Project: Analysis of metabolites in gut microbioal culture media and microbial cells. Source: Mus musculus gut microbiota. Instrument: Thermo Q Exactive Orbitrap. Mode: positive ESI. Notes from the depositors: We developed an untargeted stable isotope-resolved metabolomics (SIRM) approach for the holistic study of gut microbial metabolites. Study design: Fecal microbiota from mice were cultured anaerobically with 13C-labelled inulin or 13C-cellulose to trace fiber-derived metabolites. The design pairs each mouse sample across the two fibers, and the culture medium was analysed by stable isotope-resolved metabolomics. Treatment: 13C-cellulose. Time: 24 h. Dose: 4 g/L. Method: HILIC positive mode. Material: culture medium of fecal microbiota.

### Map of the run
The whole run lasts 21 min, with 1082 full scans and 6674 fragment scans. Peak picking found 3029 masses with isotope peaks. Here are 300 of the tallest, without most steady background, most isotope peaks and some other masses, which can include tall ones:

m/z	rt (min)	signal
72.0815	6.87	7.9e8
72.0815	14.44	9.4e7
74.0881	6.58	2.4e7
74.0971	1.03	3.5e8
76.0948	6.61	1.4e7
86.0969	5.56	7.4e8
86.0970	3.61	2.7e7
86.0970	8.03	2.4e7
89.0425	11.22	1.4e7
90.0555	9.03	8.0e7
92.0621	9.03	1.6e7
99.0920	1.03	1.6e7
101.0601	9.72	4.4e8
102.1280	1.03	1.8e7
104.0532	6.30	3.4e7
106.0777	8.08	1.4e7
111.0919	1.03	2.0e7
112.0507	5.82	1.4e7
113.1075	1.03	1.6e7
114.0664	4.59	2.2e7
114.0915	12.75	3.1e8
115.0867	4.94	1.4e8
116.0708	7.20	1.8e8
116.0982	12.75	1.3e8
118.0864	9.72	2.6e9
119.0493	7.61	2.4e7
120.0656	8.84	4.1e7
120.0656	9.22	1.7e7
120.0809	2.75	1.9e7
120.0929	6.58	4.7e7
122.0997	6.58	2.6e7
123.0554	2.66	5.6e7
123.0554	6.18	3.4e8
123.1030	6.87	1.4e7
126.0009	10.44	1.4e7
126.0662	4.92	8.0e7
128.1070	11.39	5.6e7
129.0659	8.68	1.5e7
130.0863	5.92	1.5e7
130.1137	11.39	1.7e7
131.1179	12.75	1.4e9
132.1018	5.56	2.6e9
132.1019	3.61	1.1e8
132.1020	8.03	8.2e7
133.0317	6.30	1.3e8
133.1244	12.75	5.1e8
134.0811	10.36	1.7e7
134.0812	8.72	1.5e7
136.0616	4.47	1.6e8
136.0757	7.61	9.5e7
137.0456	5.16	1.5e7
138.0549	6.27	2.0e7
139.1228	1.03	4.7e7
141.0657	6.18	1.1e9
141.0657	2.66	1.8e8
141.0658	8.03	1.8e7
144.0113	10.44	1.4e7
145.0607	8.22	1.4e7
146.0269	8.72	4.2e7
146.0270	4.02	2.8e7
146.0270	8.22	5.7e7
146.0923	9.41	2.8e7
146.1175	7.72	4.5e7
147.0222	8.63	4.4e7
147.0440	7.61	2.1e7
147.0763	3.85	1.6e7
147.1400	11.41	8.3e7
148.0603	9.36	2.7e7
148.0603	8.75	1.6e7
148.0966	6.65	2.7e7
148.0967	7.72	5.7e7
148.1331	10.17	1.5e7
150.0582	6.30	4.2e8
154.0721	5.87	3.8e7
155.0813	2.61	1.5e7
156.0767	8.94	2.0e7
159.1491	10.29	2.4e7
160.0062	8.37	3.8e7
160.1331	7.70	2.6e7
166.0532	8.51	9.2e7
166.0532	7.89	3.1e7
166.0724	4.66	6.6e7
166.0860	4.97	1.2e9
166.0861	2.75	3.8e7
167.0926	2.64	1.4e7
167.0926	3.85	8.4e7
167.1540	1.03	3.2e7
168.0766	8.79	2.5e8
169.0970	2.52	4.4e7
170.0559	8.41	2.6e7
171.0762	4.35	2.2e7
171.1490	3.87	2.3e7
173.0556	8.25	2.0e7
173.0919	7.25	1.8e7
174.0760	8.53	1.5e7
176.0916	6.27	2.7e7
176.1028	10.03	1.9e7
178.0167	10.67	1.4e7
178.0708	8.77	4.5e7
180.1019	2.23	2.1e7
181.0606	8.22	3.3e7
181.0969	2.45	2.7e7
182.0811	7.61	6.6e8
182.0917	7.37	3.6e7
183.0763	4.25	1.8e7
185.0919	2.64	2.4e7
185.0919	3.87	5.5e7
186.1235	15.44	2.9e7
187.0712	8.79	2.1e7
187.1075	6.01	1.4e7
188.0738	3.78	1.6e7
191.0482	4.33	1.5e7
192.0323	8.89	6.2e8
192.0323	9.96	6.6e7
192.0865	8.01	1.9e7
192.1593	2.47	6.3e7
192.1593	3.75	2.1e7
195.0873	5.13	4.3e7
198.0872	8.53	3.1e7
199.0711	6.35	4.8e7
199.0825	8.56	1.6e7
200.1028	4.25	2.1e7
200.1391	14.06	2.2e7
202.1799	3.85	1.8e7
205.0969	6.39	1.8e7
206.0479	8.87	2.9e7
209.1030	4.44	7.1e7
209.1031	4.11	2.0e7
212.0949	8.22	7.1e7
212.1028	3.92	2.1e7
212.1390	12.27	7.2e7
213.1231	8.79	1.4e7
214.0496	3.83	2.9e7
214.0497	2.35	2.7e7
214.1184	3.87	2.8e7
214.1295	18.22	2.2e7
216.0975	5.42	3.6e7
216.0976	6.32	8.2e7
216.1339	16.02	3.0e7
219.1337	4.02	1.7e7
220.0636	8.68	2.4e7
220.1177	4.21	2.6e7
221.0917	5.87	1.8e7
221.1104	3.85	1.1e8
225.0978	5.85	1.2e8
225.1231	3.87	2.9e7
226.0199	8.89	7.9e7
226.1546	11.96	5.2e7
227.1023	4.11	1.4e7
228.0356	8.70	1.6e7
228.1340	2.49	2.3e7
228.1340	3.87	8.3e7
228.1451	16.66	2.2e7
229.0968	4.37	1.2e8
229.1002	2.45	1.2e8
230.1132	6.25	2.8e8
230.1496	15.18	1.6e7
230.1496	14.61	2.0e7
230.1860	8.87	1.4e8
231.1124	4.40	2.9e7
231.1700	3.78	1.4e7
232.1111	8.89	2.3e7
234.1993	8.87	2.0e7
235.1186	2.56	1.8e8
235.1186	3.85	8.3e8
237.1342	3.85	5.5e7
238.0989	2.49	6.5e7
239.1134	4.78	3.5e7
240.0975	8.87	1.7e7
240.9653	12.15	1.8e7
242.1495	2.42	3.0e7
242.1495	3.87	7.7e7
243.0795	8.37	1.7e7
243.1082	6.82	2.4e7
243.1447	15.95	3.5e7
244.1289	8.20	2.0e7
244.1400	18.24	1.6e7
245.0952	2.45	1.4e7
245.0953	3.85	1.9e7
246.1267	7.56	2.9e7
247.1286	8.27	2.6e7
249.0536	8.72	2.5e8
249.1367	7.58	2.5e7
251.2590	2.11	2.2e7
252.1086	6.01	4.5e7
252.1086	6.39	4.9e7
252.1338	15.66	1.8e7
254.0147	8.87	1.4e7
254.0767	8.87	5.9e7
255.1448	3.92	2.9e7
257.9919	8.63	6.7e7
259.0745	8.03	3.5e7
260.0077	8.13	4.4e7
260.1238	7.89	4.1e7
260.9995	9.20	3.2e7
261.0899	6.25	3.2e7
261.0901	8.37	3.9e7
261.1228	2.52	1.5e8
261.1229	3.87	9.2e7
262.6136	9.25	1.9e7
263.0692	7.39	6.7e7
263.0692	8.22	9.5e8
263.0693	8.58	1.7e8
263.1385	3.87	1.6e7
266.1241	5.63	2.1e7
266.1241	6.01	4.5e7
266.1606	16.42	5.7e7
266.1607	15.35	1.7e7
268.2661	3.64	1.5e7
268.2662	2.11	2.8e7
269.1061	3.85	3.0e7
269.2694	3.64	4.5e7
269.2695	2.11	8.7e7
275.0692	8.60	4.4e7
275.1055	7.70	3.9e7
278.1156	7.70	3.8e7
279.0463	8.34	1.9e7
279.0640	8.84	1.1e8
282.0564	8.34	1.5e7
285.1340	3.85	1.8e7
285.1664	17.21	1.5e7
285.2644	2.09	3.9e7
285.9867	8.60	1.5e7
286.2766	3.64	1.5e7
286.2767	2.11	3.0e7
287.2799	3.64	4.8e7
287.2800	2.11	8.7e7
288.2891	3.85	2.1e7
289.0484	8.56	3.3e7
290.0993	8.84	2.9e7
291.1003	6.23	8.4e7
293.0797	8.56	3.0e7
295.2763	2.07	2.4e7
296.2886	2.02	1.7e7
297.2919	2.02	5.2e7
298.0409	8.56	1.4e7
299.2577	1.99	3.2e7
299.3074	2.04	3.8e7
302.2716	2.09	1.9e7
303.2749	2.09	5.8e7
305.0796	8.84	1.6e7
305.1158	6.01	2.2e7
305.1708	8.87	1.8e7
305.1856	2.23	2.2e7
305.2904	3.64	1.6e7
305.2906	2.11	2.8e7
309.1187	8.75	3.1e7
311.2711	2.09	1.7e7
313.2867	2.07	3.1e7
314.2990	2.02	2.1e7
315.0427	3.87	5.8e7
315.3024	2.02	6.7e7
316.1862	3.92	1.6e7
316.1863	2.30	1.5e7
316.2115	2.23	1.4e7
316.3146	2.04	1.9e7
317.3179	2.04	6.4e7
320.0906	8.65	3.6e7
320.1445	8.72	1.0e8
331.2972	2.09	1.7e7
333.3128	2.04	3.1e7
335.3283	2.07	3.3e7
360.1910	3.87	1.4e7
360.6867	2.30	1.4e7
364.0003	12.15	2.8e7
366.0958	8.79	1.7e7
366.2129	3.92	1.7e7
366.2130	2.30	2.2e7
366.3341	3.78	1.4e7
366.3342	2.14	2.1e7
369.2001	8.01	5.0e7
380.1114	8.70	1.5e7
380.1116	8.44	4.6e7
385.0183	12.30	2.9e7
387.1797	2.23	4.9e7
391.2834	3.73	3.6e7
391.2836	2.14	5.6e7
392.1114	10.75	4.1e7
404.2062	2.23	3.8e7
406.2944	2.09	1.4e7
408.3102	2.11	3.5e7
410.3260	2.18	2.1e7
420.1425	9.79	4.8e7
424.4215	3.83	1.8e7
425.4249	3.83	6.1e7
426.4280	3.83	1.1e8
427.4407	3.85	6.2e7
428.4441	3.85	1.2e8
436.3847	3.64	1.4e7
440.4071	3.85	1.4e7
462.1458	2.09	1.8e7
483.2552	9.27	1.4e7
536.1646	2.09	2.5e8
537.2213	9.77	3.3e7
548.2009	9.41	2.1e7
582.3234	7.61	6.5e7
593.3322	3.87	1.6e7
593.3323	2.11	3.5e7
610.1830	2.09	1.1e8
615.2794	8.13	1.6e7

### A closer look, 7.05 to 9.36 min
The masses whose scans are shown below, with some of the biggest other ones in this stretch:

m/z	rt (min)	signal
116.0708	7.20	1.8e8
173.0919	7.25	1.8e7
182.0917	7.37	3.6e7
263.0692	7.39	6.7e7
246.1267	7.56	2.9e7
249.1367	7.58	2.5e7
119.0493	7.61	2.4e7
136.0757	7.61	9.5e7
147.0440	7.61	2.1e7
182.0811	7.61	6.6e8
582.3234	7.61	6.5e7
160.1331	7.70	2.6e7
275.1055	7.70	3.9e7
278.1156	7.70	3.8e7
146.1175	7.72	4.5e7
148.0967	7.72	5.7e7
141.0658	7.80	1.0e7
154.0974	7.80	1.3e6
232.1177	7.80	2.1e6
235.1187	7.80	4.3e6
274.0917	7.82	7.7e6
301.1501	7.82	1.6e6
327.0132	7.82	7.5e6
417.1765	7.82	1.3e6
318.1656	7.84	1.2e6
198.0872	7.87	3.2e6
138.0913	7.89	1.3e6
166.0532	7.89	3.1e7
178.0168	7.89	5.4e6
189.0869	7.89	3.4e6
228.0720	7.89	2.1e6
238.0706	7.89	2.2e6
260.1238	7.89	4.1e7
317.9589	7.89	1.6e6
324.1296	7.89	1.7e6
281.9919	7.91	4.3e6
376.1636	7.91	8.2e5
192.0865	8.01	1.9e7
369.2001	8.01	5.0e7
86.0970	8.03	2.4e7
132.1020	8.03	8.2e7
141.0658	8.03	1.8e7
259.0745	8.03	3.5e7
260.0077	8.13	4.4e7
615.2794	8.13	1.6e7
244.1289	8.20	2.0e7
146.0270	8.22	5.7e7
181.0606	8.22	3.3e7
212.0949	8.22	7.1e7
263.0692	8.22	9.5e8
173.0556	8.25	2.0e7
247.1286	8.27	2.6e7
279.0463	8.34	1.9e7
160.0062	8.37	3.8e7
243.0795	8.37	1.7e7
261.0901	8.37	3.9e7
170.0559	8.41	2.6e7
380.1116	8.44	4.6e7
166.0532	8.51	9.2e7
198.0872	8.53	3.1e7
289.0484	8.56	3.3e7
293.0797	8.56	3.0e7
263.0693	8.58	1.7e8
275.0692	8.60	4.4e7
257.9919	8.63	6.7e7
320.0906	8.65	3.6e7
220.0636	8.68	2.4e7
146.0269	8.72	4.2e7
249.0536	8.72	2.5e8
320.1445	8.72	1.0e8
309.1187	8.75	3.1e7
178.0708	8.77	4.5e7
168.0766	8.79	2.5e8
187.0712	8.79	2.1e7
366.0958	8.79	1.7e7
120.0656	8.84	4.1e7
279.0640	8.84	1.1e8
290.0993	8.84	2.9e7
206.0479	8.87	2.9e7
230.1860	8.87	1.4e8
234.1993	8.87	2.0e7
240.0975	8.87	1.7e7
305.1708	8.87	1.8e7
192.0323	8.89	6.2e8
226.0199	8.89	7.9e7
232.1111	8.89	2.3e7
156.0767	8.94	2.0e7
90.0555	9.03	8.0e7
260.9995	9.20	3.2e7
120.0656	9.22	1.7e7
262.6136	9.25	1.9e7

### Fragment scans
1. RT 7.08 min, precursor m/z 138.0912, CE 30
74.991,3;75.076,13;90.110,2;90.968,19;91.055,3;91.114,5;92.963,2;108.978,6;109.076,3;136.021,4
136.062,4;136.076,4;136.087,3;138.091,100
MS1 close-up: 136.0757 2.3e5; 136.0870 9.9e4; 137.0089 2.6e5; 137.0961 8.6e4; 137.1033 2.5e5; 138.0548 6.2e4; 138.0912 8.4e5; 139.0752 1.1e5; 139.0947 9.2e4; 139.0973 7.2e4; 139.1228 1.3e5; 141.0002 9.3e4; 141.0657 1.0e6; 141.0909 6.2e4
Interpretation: Ion formula probably C8H12NO+.

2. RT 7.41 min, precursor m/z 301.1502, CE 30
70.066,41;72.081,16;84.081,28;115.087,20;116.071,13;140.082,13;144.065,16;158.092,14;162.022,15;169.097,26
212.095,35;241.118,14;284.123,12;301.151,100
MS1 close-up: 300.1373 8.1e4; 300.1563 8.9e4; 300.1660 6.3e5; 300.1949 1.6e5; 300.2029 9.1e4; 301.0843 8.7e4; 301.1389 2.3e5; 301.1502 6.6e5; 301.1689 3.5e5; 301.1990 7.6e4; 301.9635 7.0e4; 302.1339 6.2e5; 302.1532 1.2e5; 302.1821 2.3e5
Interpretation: Ion formula probably C12H21N4O5+. Estimated probability 0.69. The spectrum may be mixed.
Fragment ions: 70.066: C4H8N+; 72.081: C4H10N+; 84.081: C5H10N+; 115.087: C5H11N2O+; 116.071: C5H10NO2+; 140.082: C6H10N3O+; 144.065: C6H10NO3+; 158.092: C6H12N3O2+; 169.097: C8H13N2O2+; 241.118: C11H17N2O4+ loss of CH4N2O; 284.123: C12H18N3O5+ loss of NH3; 301.151: precursor

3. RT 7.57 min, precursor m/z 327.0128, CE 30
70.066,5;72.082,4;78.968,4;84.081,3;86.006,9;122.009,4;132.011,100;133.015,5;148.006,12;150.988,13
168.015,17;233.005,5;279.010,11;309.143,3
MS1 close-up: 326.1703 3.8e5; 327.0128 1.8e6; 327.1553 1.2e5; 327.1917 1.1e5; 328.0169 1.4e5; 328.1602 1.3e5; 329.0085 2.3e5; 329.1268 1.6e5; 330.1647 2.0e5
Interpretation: C9H15N2O5S3+; most likely C9H14N2O5S3 as [M+H]+. No structure assigned. Estimated probability 0.84. Likely class: Carboxylic acids and derivatives.
Fragment ions: 70.066: C4H8N+; 72.082: C4H10N+; 86.006: C3H4NS+; 132.011: C4H6NO2S+; 148.006: C4H6NO3S+; 150.988: C4H7O2S2+; 168.015: C4H10NO2S2+; 233.005: C7H9N2O3S2+ loss of C2H6O2S; 279.010: C8H11N2O5S2+ loss of CH4S

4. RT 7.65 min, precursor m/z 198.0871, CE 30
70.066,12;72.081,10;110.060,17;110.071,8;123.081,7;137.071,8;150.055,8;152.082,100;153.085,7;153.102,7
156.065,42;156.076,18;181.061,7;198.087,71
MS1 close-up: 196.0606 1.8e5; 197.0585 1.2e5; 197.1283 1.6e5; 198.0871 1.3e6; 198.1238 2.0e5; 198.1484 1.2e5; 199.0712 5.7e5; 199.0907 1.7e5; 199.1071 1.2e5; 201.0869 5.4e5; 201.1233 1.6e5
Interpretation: C8H12N3O3+; most likely C8H11N3O3 as [M+H]+. No structure assigned. Estimated probability 0.97. Likely class: Carboxylic acids and derivatives.
Ranked candidates for C8H11N3O3 [M+H]+: 3-(2-acetyl-1H-imidazol-5-yl)-2-aminopropanoic acid, CC(=O)c1ncc(CC(N)C(=O)O)[nH]1: 0.07; N-Acetylhistidine, CC(=O)NC(Cc1cnc[nH]1)C(=O)O: 0.06; other: 0.87
Fragment ions: 70.066: C4H8N+; 72.081: C4H10N+; 110.060: C6H8NO+ loss of C2H4N2O2; 110.071: C5H8N3+ loss of C3H4O3; 137.071: C7H9N2O+ loss of CH3NO2; 152.082: C7H10N3O+ loss of CH2O2; 156.065: C7H10NO3+ loss of CH2N2; 156.076: C6H10N3O2+ loss of C2H2O; 181.061: C8H9N2O3+ loss of NH3; 198.087: precursor

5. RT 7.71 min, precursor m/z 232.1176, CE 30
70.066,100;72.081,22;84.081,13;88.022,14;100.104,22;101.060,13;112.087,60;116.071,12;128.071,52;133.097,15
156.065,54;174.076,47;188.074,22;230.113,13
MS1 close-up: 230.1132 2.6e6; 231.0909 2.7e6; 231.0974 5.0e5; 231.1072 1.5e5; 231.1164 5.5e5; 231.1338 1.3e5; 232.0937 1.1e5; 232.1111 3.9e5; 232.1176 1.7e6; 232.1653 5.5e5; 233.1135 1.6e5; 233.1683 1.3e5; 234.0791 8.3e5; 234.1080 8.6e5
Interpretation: Ion formula probably C10H18NO5+. Estimated probability 0.84.
Fragment ions: 70.066: C4H8N+; 72.081: C4H10N+; 84.081: C5H10N+; 101.060: C5H9O2+; 116.071: C5H10NO2+; 128.071: C6H10NO2+; 156.065: C7H10NO3+ loss of C3H8O2; 174.076: C7H12NO4+ loss of C3H6O

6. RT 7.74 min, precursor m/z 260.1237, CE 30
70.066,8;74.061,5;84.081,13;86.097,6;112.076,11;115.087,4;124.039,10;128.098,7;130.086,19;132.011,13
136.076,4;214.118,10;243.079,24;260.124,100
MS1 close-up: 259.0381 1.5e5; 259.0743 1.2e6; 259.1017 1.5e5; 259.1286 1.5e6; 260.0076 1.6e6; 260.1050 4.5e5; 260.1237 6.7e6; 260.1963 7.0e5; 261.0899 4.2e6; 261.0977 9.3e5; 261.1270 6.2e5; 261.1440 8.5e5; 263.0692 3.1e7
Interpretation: C10H18N3O5+; most likely C10H17N3O5 as [M+H]+. No structure assigned. This scan alone may not settle the call. Estimated probability 0.77.
Fragment ions: 70.066: C4H8N+; 74.061: C3H8NO+; 84.081: C5H10N+; 86.097: C5H12N+; 112.076: C6H10NO+; 115.087: C5H11N2O+; 124.039: C6H6NO2+; 130.086: C6H12NO2+; 136.076: C8H10NO+; 214.118: C9H16N3O3+ loss of CH2O2; 260.124: precursor

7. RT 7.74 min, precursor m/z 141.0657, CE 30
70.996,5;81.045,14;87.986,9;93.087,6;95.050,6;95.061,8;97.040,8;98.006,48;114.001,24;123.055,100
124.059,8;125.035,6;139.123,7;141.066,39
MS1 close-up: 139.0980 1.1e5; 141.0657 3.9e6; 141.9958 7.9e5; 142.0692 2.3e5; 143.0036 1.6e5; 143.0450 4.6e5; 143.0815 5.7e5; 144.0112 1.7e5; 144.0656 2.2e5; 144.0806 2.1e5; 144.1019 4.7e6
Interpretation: C6H9N2O2+; most likely C6H8N2O2 as [M+H]+. No structure assigned. Estimated probability 0.96.
Fragment ions: 81.045: C4H5N2+ loss of C2H4O2; 95.061: C5H7N2+ loss of CH2O2; 97.040: C4H5N2O+ loss of C2H4O; 123.055: C6H7N2O+ loss of H2O; 125.035: C5H5N2O2+ loss of CH4; 141.066: precursor

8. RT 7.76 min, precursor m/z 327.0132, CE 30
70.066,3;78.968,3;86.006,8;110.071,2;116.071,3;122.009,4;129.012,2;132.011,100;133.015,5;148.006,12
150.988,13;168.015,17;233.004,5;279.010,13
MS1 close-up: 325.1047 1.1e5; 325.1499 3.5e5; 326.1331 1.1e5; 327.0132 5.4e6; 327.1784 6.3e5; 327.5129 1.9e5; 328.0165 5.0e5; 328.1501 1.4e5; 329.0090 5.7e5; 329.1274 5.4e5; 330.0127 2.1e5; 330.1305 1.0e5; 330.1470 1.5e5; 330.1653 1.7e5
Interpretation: C9H15N2O5S3+; most likely C9H14N2O5S3 as [M+H]+. No structure assigned. Estimated probability 0.84. Likely class: Carboxylic acids and derivatives.
Fragment ions: 86.006: C3H4NS+; 132.011: C4H6NO2S+; 148.006: C4H6NO3S+; 150.988: C4H7O2S2+; 168.015: C4H10NO2S2+; 233.004: C7H9N2O3S2+ loss of C2H6O2S; 279.010: C8H11N2O5S2+ loss of CH4S

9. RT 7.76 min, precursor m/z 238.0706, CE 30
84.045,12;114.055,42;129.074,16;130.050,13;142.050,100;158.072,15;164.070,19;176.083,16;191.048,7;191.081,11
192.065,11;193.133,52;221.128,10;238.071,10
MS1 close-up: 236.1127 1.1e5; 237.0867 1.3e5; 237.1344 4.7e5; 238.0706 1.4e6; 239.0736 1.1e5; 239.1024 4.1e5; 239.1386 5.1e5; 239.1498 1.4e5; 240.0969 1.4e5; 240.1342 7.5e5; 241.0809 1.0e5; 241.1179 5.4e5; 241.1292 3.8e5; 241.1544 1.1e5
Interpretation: [M+H]+ of C11H11NO5; a weak lead is O=C(CN1C(=O)CCC1C(=O)O)c1ccco1 or something close to it. Estimated probability 0.51.
Ranked candidates for C11H11NO5 [M+H]+: O=C(CN1C(=O)CCC1C(=O)O)c1ccco1: 0.36; other: 0.64
Fragment ions: 84.045: C4H6NO+; 114.055: C5H8NO2+; 130.050: C5H8NO3+; 142.050: C6H8NO3+ loss of C5H4O2; 164.070: C9H10NO2+ loss of C2H2O3; 192.065: C10H10NO3+ loss of CH2O2; 238.071: precursor

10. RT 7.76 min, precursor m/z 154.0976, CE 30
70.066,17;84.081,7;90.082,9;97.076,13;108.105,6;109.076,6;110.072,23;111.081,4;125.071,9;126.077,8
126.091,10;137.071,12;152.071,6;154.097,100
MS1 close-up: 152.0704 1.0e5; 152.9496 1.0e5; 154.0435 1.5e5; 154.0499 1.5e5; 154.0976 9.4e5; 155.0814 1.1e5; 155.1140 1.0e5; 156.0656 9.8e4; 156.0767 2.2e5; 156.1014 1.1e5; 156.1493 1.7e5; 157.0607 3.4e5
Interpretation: C7H12N3O+; most likely C7H11N3O as [M+H]+. No structure assigned. Estimated probability 0.83.
Fragment ions: 70.066: C4H8N+ loss of C3H4N2O; 84.081: C5H10N+ loss of C2H2N2O; 97.076: C5H9N2+ loss of C2H3NO; 109.076: C6H9N2+ loss of CH3NO; 110.072: C5H8N3+ loss of C2H4O; 125.071: C6H9N2O+ loss of CH3N; 137.071: C7H9N2O+ loss of NH3; 154.097: precursor

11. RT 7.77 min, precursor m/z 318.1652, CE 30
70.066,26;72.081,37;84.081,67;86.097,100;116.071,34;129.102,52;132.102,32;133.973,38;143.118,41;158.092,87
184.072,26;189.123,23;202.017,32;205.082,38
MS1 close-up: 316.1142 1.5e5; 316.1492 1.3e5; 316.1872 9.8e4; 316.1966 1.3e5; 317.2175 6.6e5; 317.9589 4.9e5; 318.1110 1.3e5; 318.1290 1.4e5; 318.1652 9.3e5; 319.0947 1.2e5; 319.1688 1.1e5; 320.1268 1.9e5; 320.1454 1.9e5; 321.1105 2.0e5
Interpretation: Ion formula probably C13H24N3O6+. Estimated probability 0.58.
Fragment ions: 70.066: C4H8N+; 72.081: C4H10N+; 84.081: C5H10N+; 86.097: C5H12N+; 116.071: C5H10NO2+; 129.102: C6H13N2O+; 132.102: C6H14NO2+; 133.973: C2NO6+; 143.118: C7H15N2O+; 158.092: C6H12N3O2+; 184.072: C7H10N3O3+; 189.123: C8H17N2O3+; 205.082: C7H13N2O5+

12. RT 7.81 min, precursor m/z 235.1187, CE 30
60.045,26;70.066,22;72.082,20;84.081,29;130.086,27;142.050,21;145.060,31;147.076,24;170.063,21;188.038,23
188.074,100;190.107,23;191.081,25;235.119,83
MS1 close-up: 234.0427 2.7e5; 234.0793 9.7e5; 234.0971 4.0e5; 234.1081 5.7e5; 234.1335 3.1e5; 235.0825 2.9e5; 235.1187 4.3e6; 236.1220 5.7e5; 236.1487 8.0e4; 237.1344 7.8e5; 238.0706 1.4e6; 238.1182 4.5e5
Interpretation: The ion is C11H15N4O2+. This scan alone may not settle the call.

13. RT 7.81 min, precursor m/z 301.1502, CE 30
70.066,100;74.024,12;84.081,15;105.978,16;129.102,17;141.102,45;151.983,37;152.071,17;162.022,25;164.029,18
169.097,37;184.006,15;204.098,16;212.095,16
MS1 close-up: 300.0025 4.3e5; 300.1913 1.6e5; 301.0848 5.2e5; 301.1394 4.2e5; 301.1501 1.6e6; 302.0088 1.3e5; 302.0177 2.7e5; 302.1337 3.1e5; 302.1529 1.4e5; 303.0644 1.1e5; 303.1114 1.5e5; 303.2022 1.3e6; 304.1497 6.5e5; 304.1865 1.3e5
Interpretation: [M+H]+ of C12H20N4O5; a weak lead is Pro-Ala-Asn, CC(NC(=O)C1CCCN1)C(=O)NC(CC(N)=O)C(=O)O or something close to it. Estimated probability 0.52. Likely class: Peptidomimetics.
Ranked candidates for C12H20N4O5 [M+H]+: Pro-Ala-Asn, CC(NC(=O)C1CCCN1)C(=O)NC(CC(N)=O)C(=O)O: 0.49; other: 0.51
Fragment ions: 70.066: C4H8N+; 74.024: C2H4NO2+; 84.081: C5H10N+; 105.978: CNO5+; 129.102: C6H13N2O+; 141.102: C7H13N2O+; 152.071: C8H10NO2+; 169.097: C8H13N2O2+; 204.098: C7H14N3O4+ loss of C5H7NO

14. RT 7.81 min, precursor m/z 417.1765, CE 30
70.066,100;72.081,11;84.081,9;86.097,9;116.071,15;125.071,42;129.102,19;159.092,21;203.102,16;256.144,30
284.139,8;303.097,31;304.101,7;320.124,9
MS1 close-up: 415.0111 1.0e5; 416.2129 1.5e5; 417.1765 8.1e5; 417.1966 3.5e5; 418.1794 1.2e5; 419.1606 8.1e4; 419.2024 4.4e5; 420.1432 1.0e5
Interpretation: [M+H]+ of C20H24N4O6; a weak lead is O=C(O)CC(NC(=O)C(Cc1c[nH]c2ccccc12)NC(=O)C1CCCN1)C(=O)O or something close to it. Estimated probability 0.66.
Fragment ions: 70.066: C4H8N+; 72.081: C4H10N+; 84.081: C5H10N+; 86.097: C5H12N+; 116.071: C5H10NO2+; 125.071: C6H9N2O+; 129.102: C6H13N2O+; 159.092: C10H11N2+; 203.102: C8H15N2O4+; 256.144: C15H18N3O+; 284.139: C16H18N3O2+; 303.097: C15H15N2O5+; 320.124: C15H18N3O5+ loss of C5H7NO

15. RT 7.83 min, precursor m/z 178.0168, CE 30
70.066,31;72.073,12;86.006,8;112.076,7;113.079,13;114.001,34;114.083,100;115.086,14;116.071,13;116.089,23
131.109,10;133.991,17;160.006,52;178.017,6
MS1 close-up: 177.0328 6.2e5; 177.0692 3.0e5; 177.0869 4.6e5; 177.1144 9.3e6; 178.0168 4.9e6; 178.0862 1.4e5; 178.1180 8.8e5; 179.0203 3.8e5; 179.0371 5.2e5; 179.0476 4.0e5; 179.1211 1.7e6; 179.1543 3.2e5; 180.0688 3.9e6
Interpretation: C5H8NO4S+; most likely C5H7NO4S as [M+H]+. No structure assigned. Much of the strong signal is not assigned to this ion.

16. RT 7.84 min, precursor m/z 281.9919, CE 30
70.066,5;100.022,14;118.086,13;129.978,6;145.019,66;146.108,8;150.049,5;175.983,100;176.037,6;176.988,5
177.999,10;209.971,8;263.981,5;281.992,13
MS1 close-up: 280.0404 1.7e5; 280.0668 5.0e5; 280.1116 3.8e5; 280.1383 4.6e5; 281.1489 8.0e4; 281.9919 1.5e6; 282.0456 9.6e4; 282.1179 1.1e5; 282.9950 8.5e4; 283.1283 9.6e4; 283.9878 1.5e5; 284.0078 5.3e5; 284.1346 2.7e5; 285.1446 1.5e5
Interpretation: C8H12NO4S3+; most likely C8H11NO4S3 as [M+H]+. No structure assigned. Estimated probability 0.78.
Fragment ions: 70.066: C4H8N+; 100.022: C4H6NS+; 118.086: C5H12NO2+; 129.978: C4H4NS2+; 175.983: C5H6NO2S2+; 176.037: C6H10NO3S+; 177.999: C5H8NO2S2+; 209.971: C5H8NO2S3+ loss of C3H4O2; 263.981: C8H10NO3S3+ loss of H2O; 281.992: precursor

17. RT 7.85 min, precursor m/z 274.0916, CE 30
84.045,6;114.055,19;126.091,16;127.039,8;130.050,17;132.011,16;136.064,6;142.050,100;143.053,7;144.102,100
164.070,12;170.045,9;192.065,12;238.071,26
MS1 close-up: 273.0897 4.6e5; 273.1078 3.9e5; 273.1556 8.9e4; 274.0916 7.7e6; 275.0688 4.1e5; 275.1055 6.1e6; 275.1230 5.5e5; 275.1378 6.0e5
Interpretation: Ion formula probably C11H16NO7+. Estimated probability 0.59.
Fragment ions: 84.045: C4H6NO+; 114.055: C5H8NO2+; 126.091: C7H12NO+; 127.039: C6H7O3+; 130.050: C5H8NO3+; 142.050: C6H8NO3+; 144.102: C7H14NO2+; 164.070: C9H10NO2+; 170.045: C7H8NO4+; 192.065: C10H10NO3+; 238.071: C11H12NO5+ loss of 2 H2O

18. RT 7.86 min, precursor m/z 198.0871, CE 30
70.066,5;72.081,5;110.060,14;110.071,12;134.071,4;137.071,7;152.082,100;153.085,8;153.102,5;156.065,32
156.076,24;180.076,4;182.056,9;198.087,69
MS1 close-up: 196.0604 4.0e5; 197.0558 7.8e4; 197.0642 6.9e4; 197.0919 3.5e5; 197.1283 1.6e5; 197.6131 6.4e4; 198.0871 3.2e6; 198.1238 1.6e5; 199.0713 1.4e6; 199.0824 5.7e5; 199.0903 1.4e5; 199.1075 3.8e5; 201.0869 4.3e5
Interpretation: C8H12N3O3+; most likely C8H11N3O3 as [M+H]+. No structure assigned. Estimated probability 0.98.
Ranked candidates for C8H11N3O3 [M+H]+: 3-(2-acetyl-1H-imidazol-5-yl)-2-aminopropanoic acid, CC(=O)c1ncc(CC(N)C(=O)O)[nH]1: 0.07; N-Acetylhistidine, CC(=O)NC(Cc1cnc[nH]1)C(=O)O: 0.06; other: 0.87
Fragment ions: 70.066: C4H8N+; 72.081: C4H10N+; 110.060: C6H8NO+ loss of C2H4N2O2; 110.071: C5H8N3+ loss of C3H4O3; 134.071: C7H8N3+ loss of CH2O2 + H2O; 137.071: C7H9N2O+ loss of CH3NO2; 152.082: C7H10N3O+ loss of CH2O2; 156.065: C7H10NO3+ loss of CH2N2; 156.076: C6H10N3O2+ loss of C2H2O; 180.076: C8H10N3O2+ loss of H2O; 182.056: C7H8N3O3+ loss of CH4; 198.087: precursor

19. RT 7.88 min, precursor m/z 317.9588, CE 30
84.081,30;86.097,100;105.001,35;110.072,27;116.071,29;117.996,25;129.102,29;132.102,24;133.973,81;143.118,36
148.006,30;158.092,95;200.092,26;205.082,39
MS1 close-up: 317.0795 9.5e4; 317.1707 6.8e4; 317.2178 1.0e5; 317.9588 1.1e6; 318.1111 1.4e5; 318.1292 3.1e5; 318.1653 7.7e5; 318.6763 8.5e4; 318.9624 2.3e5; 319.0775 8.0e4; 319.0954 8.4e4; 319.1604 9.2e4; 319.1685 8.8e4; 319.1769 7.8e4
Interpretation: Low-mass fragments fit 116.071 C5H10NO2+, 86.097 C5H12N+, 84.081 C5H10N+. Commonly read as 84.081 (lysine or pipecolate immonium), though other structures fit. No formula scored well. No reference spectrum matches. The spectrum may be mixed.

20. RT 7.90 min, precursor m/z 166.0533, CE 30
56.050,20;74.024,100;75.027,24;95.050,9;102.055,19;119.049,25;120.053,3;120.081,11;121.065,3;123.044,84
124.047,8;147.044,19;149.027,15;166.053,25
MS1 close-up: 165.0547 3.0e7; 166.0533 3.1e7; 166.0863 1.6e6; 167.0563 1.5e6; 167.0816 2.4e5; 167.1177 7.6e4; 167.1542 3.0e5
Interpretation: Likely Methionine sulfoxide, C[S+]([O-])CCC(N)C(=O)O (C5H11NO3S, [M+H]+).

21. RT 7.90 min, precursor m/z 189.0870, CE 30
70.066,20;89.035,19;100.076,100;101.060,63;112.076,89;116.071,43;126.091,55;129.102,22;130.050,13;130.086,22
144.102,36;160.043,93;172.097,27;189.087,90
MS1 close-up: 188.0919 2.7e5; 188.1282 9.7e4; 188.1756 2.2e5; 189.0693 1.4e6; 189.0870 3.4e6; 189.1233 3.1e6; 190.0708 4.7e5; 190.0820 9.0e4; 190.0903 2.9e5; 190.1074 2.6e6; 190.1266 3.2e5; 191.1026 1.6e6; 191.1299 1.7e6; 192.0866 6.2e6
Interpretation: C7H13N2O4+; most likely C7H12N2O4 as [M+H]+. No structure assigned. Estimated probability 0.88. The spectrum may be mixed.
Fragment ions: 70.066: C4H8N+; 89.035: C2H5N2O2+; 100.076: C5H10NO+ loss of C2H3NO3; 101.060: C5H9O2+ loss of C2H4N2O2; 112.076: C6H10NO+ loss of CH3NO3; 116.071: C5H10NO2+ loss of C2H3NO2; 130.050: C5H8NO3+ loss of C2H5NO; 130.086: C6H12NO2+ loss of CHNO2; 189.087: precursor

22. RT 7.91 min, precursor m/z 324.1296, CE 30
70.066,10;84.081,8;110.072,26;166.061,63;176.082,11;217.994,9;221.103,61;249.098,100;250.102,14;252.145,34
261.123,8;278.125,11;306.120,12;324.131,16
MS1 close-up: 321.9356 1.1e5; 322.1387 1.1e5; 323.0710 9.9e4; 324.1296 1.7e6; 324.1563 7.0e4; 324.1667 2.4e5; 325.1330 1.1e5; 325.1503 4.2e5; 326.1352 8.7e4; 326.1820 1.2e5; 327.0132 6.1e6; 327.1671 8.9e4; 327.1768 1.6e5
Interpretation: [M+H]+ of C13H17N5O5; a weak lead is Anorexigenic peptide, O=C(O)CNC(=O)C(Cc1cnc[nH]1)NC(=O)C1CCC(=O)N1 or something close to it. Estimated probability 0.64.
Fragment ions: 70.066: C4H8N+; 84.081: C5H10N+; 110.072: C5H8N3+; 166.061: C7H8N3O2+; 176.082: C9H10N3O+; 221.103: C10H13N4O2+; 249.098: C11H13N4O3+ loss of C2H5NO2; 252.145: C11H18N5O2+ loss of C2O3; 278.125: C12H16N5O3+ loss of CH2O2; 306.120: C13H16N5O4+ loss of H2O; 324.131: precursor

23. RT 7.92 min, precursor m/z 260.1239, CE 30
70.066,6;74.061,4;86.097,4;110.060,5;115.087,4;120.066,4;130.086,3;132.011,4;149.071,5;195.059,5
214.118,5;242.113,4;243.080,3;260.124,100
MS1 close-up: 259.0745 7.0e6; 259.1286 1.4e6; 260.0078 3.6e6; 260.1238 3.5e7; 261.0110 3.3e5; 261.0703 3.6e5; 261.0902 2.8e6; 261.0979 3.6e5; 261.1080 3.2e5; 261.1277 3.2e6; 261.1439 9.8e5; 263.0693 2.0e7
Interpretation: C10H18N3O5+; most likely C10H17N3O5 as [M+H]+. No structure assigned. This scan alone may not settle the call. Estimated probability 0.77.
Fragment ions: 70.066: C4H8N+; 74.061: C3H8NO+; 86.097: C5H12N+; 110.060: C6H8NO+; 115.087: C5H11N2O+; 120.066: C4H10NO3+; 130.086: C6H12NO2+; 149.071: C8H9N2O+; 214.118: C9H16N3O3+ loss of CH2O2; 242.113: C10H16N3O4+ loss of H2O; 260.124: precursor

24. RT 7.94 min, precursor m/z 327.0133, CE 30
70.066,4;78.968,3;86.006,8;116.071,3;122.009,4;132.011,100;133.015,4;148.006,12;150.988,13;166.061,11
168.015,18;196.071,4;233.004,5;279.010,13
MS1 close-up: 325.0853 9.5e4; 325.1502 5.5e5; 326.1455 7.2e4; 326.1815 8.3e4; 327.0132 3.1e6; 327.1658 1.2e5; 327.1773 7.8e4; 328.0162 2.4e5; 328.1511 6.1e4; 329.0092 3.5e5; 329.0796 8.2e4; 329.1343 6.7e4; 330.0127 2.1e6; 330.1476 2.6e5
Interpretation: C9H15N2O5S3+; most likely C9H14N2O5S3 as [M+H]+. No structure assigned. Estimated probability 0.84.
Fragment ions: 70.066: C4H8N+; 86.006: C3H4NS+; 132.011: C4H6NO2S+; 148.006: C4H6NO3S+; 150.988: C4H7O2S2+; 168.015: C4H10NO2S2+; 233.004: C7H9N2O3S2+ loss of C2H6O2S; 279.010: C8H11N2O5S2+ loss of CH4S

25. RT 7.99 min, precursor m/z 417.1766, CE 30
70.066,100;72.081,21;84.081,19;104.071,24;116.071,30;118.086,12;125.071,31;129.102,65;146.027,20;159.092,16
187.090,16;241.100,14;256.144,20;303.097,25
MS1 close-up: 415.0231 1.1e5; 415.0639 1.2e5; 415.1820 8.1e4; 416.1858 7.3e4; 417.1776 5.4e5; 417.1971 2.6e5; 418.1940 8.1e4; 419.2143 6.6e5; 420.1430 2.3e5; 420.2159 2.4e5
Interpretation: Low-mass fragments fit 159.092 C10H11N2+, 118.086 C5H12NO2+, 116.071 C5H10NO2+, 104.071 C4H10NO2+, 84.081 C5H10N+, 72.081 C4H10N+, 70.066 C4H8N+. Commonly read as 159.092 (tryptophan immonium), 84.081 (lysine or pipecolate immonium), 70.066 (proline immonium), though other structures fit. Ranked ion formulas (unconfirmed): C20H25N4O6+, score 0.32. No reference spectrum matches.

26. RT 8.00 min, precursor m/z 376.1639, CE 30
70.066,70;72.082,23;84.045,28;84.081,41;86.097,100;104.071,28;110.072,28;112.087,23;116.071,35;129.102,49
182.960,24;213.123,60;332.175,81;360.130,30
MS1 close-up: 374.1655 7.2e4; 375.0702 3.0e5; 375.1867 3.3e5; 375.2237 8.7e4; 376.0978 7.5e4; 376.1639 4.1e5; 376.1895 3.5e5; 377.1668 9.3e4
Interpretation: Precursor loses CO2 to 332.175. Low-mass fragments fit 116.071 C5H10NO2+, 104.071 C4H10NO2+, 86.097 C5H12N+, 84.081 C5H10N+, 84.045 C4H6NO+, 72.082 C4H10N+, 70.066 C4H8N+. Commonly read as 86.097 (leucine or isoleucine immonium), 84.081 (lysine or pipecolate immonium), 84.045 (glutamate or glutamine fragment), though other structures fit. No formula scored well. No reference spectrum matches. The spectrum may be mixed.

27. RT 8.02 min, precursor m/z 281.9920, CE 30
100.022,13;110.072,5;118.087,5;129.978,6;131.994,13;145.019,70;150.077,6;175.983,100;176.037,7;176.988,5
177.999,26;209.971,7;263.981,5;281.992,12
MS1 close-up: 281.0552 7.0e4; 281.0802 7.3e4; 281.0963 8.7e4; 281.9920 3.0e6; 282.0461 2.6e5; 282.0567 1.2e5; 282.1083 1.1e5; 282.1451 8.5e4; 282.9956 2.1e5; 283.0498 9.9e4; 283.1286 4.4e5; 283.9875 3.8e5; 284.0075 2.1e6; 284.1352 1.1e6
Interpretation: C8H12NO4S3+; most likely C8H11NO4S3 as [M+H]+. No structure assigned. Estimated probability 0.78.
Fragment ions: 100.022: C4H6NS+; 118.087: C5H12NO2+; 129.978: C4H4NS2+; 131.994: C4H6NS2+; 175.983: C5H6NO2S2+; 176.037: C6H10NO3S+; 177.999: C5H8NO2S2+; 209.971: C5H8NO2S3+ loss of C3H4O2; 263.981: C8H10NO3S3+ loss of H2O; 281.992: precursor

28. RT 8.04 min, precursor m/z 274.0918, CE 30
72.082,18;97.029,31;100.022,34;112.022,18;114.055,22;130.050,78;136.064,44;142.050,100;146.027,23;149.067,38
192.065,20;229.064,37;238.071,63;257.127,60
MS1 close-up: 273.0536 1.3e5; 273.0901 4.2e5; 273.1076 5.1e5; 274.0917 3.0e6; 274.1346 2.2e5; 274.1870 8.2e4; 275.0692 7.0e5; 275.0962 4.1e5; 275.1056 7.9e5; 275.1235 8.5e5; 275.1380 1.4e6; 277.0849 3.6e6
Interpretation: Ion formula probably C11H16NO7+. Estimated probability 0.59.
Fragment ions: 72.082: C4H10N+; 97.029: C5H5O2+; 114.055: C5H8NO2+; 130.050: C5H8NO3+; 142.050: C6H8NO3+; 192.065: C10H10NO3+; 238.071: C11H12NO5+ loss of 2 H2O

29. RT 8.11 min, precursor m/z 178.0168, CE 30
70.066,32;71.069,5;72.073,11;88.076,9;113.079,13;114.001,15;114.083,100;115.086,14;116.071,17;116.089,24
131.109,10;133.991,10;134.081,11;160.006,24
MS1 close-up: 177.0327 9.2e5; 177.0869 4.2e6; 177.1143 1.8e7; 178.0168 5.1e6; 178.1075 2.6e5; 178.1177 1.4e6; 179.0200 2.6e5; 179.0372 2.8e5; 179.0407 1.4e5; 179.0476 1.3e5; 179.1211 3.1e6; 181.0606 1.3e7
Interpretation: C5H8NO4S+; most likely C5H7NO4S as [M+H]+. No structure assigned. Much of the strong signal is not assigned to this ion.

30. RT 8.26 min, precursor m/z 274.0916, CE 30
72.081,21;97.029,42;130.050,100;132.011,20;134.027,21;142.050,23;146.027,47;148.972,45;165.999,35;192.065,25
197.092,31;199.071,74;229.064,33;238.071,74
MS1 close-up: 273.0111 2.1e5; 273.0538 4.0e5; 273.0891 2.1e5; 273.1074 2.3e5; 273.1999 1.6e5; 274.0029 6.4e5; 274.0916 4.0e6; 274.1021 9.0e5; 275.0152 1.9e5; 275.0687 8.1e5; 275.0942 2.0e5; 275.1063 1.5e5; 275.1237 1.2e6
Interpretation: Precursor loses 2 H2O to 238.071, C5H8O4 to 142.050. Low-mass fragments fit 142.050 C6H8NO3+, 130.050 C5H8NO3+, 97.029 C5H5O2+, 72.081 C4H10N+. No formula scored well. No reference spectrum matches.

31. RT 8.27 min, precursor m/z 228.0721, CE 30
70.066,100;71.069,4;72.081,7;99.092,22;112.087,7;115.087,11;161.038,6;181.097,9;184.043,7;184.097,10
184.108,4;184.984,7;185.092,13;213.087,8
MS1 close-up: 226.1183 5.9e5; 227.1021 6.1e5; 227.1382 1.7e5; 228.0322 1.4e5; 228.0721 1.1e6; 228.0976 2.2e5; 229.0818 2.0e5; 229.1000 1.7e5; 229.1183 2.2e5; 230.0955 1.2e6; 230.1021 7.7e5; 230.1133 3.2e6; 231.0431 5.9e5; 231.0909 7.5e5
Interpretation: No formula scored well. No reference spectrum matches.

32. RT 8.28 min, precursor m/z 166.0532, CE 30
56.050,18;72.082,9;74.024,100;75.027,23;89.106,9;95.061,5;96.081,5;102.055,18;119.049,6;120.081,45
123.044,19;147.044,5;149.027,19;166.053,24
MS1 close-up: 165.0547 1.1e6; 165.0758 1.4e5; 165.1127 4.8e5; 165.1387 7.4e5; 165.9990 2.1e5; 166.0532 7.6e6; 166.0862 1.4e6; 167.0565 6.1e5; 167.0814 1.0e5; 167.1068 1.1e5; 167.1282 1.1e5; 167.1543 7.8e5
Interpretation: Likely Methionine sulfoxide, C[S+]([O-])CCC(N)C(=O)O (C5H11NO3S, [M+H]+). Estimated probability 0.74.
Ranked candidates for C5H11NO3S [M+H]+: Methionine sulfoxide, C[S+]([O-])CCC(N)C(=O)O: 0.74; other: 0.26
Fragment ions: 56.050: C3H6N+; 72.082: C4H10N+ loss of CH2O3S; 74.024: C2H4NO2+ loss of C3H8OS; 102.055: C4H8NO2+ (piece *CCC(N)C(=O)O); 149.027: C5H9O3S+ loss of NH3; 166.053: precursor

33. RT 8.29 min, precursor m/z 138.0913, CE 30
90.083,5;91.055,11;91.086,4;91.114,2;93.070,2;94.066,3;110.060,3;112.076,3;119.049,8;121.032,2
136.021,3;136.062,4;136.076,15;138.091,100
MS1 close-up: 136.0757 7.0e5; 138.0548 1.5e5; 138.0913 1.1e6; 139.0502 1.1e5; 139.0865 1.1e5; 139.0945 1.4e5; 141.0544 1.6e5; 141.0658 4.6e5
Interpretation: C8H12NO+; most likely C8H11NO as [M+H]+. No structure assigned.

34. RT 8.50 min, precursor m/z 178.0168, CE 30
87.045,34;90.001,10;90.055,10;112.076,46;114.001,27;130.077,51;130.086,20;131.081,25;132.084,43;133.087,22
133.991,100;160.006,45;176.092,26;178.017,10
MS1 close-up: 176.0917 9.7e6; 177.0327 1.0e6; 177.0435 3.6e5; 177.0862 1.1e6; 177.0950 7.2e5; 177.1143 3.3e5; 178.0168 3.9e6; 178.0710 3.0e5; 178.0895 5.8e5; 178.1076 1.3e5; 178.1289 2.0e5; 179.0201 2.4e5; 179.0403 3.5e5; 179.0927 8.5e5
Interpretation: C5H8NO4S+; most likely C5H7NO4S as [M+H]+. No structure assigned. Much of the strong signal is not assigned to this ion.

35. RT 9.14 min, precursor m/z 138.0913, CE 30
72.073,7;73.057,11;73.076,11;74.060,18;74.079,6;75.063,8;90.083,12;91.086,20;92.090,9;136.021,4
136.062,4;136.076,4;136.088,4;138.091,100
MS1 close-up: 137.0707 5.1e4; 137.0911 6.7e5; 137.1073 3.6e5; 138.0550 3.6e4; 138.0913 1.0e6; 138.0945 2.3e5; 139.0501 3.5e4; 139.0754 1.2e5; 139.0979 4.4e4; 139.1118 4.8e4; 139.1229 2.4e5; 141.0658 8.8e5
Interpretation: C8H12NO+; most likely C8H11NO as [M+H]+. No structure assigned.

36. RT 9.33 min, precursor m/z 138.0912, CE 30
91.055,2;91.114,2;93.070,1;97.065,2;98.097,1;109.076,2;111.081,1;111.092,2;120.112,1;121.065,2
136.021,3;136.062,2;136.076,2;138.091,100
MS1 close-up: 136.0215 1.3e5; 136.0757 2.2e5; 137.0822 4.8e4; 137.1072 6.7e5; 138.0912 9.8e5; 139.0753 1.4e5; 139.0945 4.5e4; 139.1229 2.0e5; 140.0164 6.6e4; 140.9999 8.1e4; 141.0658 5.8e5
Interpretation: The ion is C8H12NO+.

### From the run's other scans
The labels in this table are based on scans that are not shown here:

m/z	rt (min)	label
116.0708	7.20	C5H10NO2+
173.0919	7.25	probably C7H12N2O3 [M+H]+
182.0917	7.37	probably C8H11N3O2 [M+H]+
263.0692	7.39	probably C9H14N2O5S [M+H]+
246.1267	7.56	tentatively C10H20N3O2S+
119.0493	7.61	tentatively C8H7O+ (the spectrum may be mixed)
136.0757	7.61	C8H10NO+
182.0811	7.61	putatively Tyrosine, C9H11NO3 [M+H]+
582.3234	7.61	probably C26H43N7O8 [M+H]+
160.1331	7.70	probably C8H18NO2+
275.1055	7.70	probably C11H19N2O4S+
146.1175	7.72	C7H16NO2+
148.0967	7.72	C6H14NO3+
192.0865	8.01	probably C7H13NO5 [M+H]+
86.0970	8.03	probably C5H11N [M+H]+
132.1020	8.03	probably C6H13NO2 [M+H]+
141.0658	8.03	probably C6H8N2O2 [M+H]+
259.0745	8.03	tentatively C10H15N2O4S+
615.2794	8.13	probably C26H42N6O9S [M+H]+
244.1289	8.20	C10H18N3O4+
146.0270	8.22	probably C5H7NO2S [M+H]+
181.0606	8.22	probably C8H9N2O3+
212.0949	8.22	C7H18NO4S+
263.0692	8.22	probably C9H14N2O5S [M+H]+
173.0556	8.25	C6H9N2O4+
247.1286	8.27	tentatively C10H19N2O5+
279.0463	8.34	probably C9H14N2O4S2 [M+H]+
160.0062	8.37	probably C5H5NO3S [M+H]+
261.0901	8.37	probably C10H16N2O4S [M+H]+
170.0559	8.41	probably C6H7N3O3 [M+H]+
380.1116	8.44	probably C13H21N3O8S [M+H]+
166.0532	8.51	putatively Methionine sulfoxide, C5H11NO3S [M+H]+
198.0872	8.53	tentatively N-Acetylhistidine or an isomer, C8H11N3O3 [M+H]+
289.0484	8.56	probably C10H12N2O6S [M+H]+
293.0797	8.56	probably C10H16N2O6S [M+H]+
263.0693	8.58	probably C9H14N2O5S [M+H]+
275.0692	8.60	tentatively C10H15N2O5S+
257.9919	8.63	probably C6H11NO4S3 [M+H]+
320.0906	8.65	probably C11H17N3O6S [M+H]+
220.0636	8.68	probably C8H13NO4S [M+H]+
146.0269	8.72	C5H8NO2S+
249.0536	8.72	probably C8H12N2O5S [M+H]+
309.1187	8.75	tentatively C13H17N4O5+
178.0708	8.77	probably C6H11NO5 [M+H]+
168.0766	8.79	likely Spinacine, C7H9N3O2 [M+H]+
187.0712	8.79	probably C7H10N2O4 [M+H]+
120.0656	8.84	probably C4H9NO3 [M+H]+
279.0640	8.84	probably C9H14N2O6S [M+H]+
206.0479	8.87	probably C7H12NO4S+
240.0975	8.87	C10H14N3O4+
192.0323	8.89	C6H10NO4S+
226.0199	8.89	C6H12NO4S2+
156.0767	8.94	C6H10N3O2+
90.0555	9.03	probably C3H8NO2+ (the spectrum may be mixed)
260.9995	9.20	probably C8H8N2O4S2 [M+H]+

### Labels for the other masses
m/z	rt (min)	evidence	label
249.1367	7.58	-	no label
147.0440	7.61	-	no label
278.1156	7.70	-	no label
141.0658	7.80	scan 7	probably C6H8N2O2 [M+H]+
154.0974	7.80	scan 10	probably C7H11N3O [M+H]+
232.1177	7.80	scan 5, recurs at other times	tentatively C10H18NO5+ (perhaps background, or a peak's tail)
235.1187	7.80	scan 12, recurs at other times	probably C11H15N4O2+ (perhaps background, or a peak's tail)
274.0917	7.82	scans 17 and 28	tentatively C11H16NO7+
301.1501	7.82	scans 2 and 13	tentatively Pro-Ala-Asn or an isomer, C12H20N4O5 [M+H]+
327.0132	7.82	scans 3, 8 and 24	probably C9H14N2O5S3 [M+H]+
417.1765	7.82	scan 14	tentatively O=C(O)CC(NC(=O)C(Cc1c[nH]c2ccccc12)NC(=O)C1CCCN1)C(=O)O or an isomer, C20H24N4O6 [M+H]+
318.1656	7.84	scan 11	tentatively C13H24N3O6+
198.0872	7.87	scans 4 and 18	probably C8H11N3O3 [M+H]+
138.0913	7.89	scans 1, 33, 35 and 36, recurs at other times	probably C8H11NO [M+H]+ (perhaps background, or a peak's tail)
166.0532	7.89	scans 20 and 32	likely Methionine sulfoxide, C5H11NO3S [M+H]+
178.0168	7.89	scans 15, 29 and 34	probably C5H7NO4S [M+H]+ (the spectrum may be mixed)
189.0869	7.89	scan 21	probably C7H12N2O4 [M+H]+ (the spectrum may be mixed)
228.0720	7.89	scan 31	no label
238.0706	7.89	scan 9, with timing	tentatively O=C(CN1C(=O)CCC1C(=O)O)c1ccco1 or an isomer, C11H11NO5 [M+H]+, though it may just be an in-source fragment of the molecule that gives 274.0917 (tentatively C11H16NO7+)
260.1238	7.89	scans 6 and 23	probably C10H17N3O5 [M+H]+
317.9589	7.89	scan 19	no label
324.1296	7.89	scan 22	tentatively Anorexigenic peptide or an isomer, C13H17N5O5 [M+H]+
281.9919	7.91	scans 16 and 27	probably C8H11NO4S3 [M+H]+
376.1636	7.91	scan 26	no label
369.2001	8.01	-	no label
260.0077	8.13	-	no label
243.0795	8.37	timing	probably [M+H-H2O]+ of the molecule that gives 261.0901 (C10H16N2O4S)
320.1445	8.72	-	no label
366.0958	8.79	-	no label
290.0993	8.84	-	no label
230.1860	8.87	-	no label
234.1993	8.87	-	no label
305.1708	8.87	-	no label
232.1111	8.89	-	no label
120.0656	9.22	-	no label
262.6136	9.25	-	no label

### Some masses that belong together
- At 8.37 min, 2 masses probably come from one molecule, C10H16N2O4S: 261.0901 [M+H]+ and 243.0795 [M+H-H2O]+.